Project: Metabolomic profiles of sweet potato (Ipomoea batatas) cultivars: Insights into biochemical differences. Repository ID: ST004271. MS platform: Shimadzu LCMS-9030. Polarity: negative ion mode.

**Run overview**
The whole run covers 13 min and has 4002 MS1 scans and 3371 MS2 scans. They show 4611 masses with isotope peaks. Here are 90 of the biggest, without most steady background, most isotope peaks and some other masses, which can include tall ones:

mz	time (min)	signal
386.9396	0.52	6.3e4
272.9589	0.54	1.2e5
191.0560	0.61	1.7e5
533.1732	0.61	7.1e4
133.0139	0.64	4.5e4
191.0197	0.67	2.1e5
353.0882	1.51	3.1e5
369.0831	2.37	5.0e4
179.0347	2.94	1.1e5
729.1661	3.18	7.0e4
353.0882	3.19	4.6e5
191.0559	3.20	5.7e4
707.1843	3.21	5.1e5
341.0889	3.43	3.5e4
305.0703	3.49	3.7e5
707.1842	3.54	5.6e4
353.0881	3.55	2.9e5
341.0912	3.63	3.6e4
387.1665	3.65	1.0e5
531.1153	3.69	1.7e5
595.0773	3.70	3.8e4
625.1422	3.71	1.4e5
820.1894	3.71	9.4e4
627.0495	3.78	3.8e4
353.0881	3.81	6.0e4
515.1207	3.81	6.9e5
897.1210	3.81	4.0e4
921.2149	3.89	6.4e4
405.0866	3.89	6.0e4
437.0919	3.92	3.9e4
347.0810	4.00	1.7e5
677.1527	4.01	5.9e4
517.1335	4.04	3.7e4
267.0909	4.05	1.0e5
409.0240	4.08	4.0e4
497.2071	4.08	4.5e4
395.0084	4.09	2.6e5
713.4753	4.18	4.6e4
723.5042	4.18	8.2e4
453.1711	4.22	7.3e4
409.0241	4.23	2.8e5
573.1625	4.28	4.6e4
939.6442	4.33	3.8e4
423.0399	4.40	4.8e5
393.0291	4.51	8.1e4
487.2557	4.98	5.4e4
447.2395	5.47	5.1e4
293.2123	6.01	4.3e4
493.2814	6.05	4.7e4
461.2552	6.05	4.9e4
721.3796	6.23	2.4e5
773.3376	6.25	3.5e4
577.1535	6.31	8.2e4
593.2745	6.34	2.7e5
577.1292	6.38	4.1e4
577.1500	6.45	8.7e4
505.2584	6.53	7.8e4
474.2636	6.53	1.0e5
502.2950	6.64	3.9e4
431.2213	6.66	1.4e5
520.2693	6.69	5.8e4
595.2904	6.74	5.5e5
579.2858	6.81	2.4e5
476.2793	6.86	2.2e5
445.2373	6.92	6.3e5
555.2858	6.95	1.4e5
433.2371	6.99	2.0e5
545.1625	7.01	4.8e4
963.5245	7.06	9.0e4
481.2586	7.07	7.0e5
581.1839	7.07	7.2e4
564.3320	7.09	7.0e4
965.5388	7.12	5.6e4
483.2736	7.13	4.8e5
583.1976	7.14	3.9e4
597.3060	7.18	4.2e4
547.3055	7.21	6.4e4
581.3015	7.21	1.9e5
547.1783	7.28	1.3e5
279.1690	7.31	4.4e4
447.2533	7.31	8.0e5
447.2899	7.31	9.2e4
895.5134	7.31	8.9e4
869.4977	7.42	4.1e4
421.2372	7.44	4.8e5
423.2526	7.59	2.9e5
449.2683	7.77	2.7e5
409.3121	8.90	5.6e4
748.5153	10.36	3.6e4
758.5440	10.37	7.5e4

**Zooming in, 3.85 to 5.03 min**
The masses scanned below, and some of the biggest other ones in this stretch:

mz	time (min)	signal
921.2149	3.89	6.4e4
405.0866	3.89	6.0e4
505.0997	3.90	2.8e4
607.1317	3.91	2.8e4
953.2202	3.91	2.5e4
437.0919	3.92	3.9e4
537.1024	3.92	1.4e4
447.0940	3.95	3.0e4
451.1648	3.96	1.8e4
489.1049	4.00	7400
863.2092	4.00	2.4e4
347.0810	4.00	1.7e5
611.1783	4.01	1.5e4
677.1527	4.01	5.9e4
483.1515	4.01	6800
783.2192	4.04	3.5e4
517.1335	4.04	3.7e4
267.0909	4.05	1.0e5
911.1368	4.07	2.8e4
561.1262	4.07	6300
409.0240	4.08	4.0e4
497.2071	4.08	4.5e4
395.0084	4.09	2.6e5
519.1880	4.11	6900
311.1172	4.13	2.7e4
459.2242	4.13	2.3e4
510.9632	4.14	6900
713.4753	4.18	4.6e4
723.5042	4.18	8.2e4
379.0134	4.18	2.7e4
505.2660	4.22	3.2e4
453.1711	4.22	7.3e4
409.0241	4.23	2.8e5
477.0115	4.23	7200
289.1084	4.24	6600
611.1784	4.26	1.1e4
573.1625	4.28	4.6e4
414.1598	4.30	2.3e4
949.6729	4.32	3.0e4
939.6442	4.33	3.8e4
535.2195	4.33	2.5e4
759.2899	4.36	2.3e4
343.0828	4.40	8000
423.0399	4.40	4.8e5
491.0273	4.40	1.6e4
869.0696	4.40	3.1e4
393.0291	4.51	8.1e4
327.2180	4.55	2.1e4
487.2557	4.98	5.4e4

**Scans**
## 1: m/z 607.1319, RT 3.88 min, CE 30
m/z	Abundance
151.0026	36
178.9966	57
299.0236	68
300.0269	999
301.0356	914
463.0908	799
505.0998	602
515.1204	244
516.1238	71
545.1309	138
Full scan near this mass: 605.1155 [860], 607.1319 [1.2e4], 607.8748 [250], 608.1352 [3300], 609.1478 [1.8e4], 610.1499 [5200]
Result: The ion is C27H27O16-. Class: Flavonoids.
Peak formulas, by exact mass:
- 545.1309 C26H25O13-
- 515.1204 C25H23O12-
- 505.0998 C23H21O13-
- 301.0356 C15H9O7-
- 300.0269 C15H8O7-•

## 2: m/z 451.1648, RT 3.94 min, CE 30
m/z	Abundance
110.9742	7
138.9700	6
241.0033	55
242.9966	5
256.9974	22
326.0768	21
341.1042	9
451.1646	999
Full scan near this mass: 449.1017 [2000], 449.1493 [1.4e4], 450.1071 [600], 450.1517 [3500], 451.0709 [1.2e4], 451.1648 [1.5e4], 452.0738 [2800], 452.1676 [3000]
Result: C19H31O10S-; most likely C19H32O10S as [M-H]-. No structure assigned.
Peak formulas, by exact mass:
- 451.1646 C19H31O10S- (precursor)
- 341.1042 C16H21O6S-
- 256.9974 C6H9O9S-
- 242.9966 C9H7O6S-
- 241.0033 C6H9O8S-
- 138.9700 C2H3O5S-

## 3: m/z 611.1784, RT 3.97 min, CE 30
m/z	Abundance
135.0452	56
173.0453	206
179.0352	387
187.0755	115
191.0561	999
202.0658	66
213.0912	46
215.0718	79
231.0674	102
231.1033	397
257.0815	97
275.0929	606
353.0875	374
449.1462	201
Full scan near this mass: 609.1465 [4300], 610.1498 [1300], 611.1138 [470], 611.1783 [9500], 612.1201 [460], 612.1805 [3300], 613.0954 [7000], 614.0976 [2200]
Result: C31H31O13-; most likely C31H32O13 as [M-H]-. No structure assigned. Class: Organooxygen compounds.
Peak formulas, by exact mass:
- 449.1462 C22H25O10-
- 353.0875 C16H17O9-
- 275.0929 C15H15O5-
- 257.0815 C15H13O4-
- 231.1033 C14H15O3-
- 215.0718 C13H11O3-
- 213.0912 C14H13O2-
- 191.0561 C7H11O6-
- 187.0755 C12H11O2-
- 179.0352 C9H7O4-
- 173.0453 C7H9O5-
- 135.0452 C8H7O2-

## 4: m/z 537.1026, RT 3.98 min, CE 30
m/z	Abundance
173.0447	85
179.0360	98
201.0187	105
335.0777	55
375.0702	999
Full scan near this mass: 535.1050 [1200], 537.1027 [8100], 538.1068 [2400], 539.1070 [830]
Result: [M+Na-2H]- of C25H24O12, probably 3,4-di-O-caffeoylquinic acid, O=C(C=Cc1ccc(O)c(O)c1)OC1CC(O)(C(=O)O)CC(O)C1OC(=O)C=Cc1ccc(O)c(O)c1. Class: Organooxygen compounds. Another ion of the same compound would help confirm this.
Peak formulas, by exact mass:
- 335.0777 C16H15O8-
- 173.0447 C7H9O5-

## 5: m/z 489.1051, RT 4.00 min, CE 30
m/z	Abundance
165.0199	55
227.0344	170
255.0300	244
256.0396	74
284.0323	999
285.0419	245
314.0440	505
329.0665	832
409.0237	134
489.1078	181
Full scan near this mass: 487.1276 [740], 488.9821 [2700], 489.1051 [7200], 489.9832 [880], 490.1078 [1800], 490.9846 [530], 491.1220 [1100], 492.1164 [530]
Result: The ion is C23H21O12-. Class: Flavonoids.
Peak formulas, by exact mass:
- 489.1078 C23H21O12- (precursor)
- 329.0665 C17H13O7-
- 314.0440 C16H10O7-•
- 284.0323 C15H8O6-•
- 227.0344 C13H7O4-
- 165.0199 C8H5O4-

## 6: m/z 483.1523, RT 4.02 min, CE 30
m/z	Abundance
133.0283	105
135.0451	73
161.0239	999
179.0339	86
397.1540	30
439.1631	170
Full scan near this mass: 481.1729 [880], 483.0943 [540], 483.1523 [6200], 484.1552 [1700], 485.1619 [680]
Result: C22H27O12-; most likely C22H28O12 as [M-H]-. No structure assigned. Class: Cinnamic acids and derivatives.
Peak formulas, by exact mass:
- 179.0339 C9H7O4-
- 161.0239 C9H5O3-
- 135.0451 C8H7O2-

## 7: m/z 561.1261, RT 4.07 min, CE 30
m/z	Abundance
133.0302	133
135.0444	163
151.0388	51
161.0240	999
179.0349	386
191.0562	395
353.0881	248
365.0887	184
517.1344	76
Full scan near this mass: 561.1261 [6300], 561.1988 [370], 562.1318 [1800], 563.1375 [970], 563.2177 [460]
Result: The ion is C26H25O14-.
Peak formulas, by exact mass:
- 517.1344 C25H25O12-
- 365.0887 C17H17O9-
- 353.0881 C16H17O9-
- 191.0562 C7H11O6-
- 179.0349 C9H7O4-
- 161.0240 C9H5O3-
- 135.0444 C8H7O2-
- 133.0302 C8H5O2-

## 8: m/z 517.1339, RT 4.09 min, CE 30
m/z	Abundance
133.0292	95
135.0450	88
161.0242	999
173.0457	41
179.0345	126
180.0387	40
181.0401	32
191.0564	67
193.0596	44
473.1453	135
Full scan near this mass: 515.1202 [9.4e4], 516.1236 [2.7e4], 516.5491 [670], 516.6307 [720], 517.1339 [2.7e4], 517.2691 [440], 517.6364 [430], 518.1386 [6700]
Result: Formula candidates: C19H26N4O11P-, score 0.12. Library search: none.

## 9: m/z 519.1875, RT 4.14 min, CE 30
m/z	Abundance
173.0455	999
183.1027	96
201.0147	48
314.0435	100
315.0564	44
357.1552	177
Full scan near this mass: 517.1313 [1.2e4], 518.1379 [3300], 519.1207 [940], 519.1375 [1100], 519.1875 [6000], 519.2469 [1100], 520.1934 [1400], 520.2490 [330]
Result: C26H31O11-; most likely C26H32O11 as [M-H]-. No structure assigned.
Peak formulas, by exact mass:
- 357.1552 C17H25O8-
- 314.0435 C16H10O7-•
- 183.1027 C10H15O3-
- 173.0455 C7H9O5-

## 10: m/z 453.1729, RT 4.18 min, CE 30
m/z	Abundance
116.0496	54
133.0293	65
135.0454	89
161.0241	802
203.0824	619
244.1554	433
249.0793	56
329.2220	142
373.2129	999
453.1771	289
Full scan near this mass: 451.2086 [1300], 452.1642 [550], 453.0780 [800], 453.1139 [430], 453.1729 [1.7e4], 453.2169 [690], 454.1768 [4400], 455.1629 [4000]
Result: C21H29N2O7S-; most likely C21H30N2O7S as [M-H]-. No structure assigned. A better scan would help confirm this.
Peak formulas, by exact mass:
- 373.2129 C21H29N2O4-
- 329.2220 C20H29N2O2-
- 249.0793 C10H17O5S-
- 244.1554 C12H22NO4-
- 203.0824 C11H11N2O2-
- 161.0241 C9H5O3-
- 135.0454 C8H7O2-
- 133.0293 C8H5O2-
- 116.0496 C8H6N-
Structure candidates for C21H30N2O7S [M-H]-, most likely first:
- O=C(CCCCCCCCCOS(=O)(=O)O)NC(Cc1c[nH]c2ccccc12)C(=O)O (in silico), p=9%
- CC(CCCCCCCC(=O)NC(Cc1c[nH]c2ccccc12)C(=O)O)OS(=O)(=O)O (in silico), p=3%
- not listed, p=88%

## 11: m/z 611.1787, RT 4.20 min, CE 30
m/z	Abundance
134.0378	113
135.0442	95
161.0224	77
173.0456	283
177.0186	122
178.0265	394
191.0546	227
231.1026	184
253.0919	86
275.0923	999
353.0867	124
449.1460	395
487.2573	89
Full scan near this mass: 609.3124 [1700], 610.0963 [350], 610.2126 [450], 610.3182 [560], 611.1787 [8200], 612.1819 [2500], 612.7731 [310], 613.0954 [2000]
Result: Formula candidates: C32H27N4O9-, score 0.08. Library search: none.

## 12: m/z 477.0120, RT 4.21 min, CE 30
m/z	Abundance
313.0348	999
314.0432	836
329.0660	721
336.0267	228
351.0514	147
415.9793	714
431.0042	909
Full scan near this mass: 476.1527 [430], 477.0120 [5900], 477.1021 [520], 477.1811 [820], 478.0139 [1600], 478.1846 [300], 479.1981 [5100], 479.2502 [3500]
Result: The ion is C18H14NaO12S-. Class: Flavonoids. Another ion of the same compound would help confirm this.
Peak formulas, by exact mass:
- 431.0042 C17H12NaO10S-
- 415.9793 C16H9NaO10S-•
- 329.0660 C17H13O7-
- 314.0432 C16H10O7-•
- 313.0348 C16H9O7-

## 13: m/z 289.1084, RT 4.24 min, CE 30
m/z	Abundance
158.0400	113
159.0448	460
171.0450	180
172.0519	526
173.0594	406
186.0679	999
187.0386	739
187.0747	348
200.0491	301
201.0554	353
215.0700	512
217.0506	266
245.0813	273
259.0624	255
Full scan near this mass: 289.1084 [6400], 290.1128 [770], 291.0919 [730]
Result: The ion is C16H17O5-.
Peak formulas, by exact mass:
- 245.0813 C14H13O4-
- 217.0506 C12H9O4-
- 215.0700 C13H11O3-
- 201.0554 C12H9O3-
- 186.0679 C12H10O2-•
- 172.0519 C11H8O2-•
- 171.0450 C11H7O2-
- 159.0448 C10H7O2-

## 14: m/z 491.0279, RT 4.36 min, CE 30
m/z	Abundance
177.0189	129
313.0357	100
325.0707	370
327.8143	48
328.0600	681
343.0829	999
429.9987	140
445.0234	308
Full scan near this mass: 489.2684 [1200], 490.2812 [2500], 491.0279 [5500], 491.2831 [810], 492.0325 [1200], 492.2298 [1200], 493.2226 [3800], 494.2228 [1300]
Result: The ion is C19H16NaO12S-. Another ion of the same compound would help confirm this.
Peak formulas, by exact mass:
- 343.0829 C18H15O7-
- 328.0600 C17H12O7-•
- 177.0189 C9H5O4-

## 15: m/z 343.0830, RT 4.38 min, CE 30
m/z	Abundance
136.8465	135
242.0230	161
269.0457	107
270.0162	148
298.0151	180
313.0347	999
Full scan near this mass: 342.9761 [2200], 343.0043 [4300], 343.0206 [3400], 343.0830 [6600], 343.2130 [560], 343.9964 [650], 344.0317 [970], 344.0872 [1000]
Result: Comes out with scan 14, which has this ion among its fragments, so it may be a piece formed before the scan. From this scan alone: The ion is C18H15O7-.
Peak formulas, by exact mass:
- 313.0347 C16H9O7-
- 269.0457 C15H9O5-

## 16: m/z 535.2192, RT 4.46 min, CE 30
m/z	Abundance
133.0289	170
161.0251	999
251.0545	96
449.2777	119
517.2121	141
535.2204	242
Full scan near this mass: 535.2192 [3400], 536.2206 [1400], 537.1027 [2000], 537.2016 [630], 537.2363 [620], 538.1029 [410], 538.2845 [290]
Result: C27H35O11-; most likely C27H36O11 as [M-H]-. No structure assigned.
Peak formulas, by exact mass:
- 535.2204 C27H35O11- (precursor)
- 251.0545 C12H11O6-
- 161.0251 C9H5O3-
- 133.0289 C8H5O2-

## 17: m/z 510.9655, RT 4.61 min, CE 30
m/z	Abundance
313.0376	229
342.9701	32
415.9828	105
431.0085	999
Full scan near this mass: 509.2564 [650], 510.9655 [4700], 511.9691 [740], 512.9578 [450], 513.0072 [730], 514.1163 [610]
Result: Ion formula probably C17H12NaO13S2-. Another ion of the same compound would help confirm this.

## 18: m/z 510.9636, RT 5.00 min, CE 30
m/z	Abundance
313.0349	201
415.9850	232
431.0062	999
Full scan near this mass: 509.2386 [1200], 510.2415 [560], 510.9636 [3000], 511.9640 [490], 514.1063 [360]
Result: Ion formula probably C17H12NaO13S2-. Another ion of the same compound would help confirm this.
Peak formulas, by exact mass:
- 431.0062 C17H12NaO10S-
- 415.9850 C15H12O10S2-•
- 313.0349 C16H9O7-

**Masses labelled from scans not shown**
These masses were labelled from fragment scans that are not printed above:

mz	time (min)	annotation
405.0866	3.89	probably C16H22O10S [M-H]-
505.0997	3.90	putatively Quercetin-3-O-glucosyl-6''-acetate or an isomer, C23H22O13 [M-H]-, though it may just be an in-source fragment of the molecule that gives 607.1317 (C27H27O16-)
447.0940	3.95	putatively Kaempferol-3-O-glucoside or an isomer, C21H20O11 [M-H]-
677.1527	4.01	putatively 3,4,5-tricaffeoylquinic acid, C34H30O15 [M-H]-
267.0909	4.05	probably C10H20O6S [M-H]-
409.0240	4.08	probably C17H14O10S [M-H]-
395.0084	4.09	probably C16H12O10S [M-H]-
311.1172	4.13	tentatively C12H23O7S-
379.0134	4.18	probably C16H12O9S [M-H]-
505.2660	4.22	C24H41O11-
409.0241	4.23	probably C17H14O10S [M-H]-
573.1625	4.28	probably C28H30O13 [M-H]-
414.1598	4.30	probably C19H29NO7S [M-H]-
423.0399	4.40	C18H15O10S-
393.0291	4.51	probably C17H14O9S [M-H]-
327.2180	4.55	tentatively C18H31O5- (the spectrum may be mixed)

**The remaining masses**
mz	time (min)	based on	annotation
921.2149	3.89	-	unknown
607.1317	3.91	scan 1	C27H27O16-
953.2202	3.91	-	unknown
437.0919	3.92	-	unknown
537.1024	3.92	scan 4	likely 3,4-di-O-caffeoylquinic acid, C25H24O12 [M+Na-2H]-
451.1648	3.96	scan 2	probably C19H32O10S [M-H]-
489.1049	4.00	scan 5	C23H21O12-
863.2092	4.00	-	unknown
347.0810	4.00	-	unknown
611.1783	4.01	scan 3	probably C31H32O13 [M-H]-
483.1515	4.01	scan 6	probably C22H28O12 [M-H]-
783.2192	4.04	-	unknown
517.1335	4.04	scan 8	unknown
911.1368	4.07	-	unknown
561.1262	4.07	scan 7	C26H25O14-
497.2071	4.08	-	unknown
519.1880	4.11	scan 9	probably C26H32O11 [M-H]-
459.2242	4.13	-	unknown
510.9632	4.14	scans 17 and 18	tentatively C17H12NaO13S2-
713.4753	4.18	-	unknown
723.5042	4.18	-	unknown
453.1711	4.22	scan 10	probably C21H30N2O7S [M-H]-
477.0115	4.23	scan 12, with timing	probably [M-H+HCOONa]- of the molecule that gives 409.0241 (C17H14O10S)
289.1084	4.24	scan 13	C16H17O5-
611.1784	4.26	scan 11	unknown
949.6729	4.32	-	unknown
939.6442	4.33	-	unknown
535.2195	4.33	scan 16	probably C27H36O11 [M-H]-
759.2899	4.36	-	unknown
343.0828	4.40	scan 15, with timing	C18H15O7-, probably an in-source fragment of the molecule that gives 491.0273 (C19H16NaO12S-)
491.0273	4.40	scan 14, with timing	probably [M-H+HCOONa]- of the molecule that gives 423.0399 (C18H16O10S)
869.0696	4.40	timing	probably [2M+Na-2H]- of the molecule that gives 423.0399 (C18H16O10S)
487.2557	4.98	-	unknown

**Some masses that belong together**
- At 4.23 min, 2 masses probably come from one molecule, C17H14O10S: 409.0241 [M-H]- and 477.0115 [M-H+HCOONa]-.
- At 4.40 min, 3 masses probably come from one molecule, C18H16O10S: 423.0399 [M-H]-, 491.0273 [M-H+HCOONa]- and 869.0696 [2M+Na-2H]-.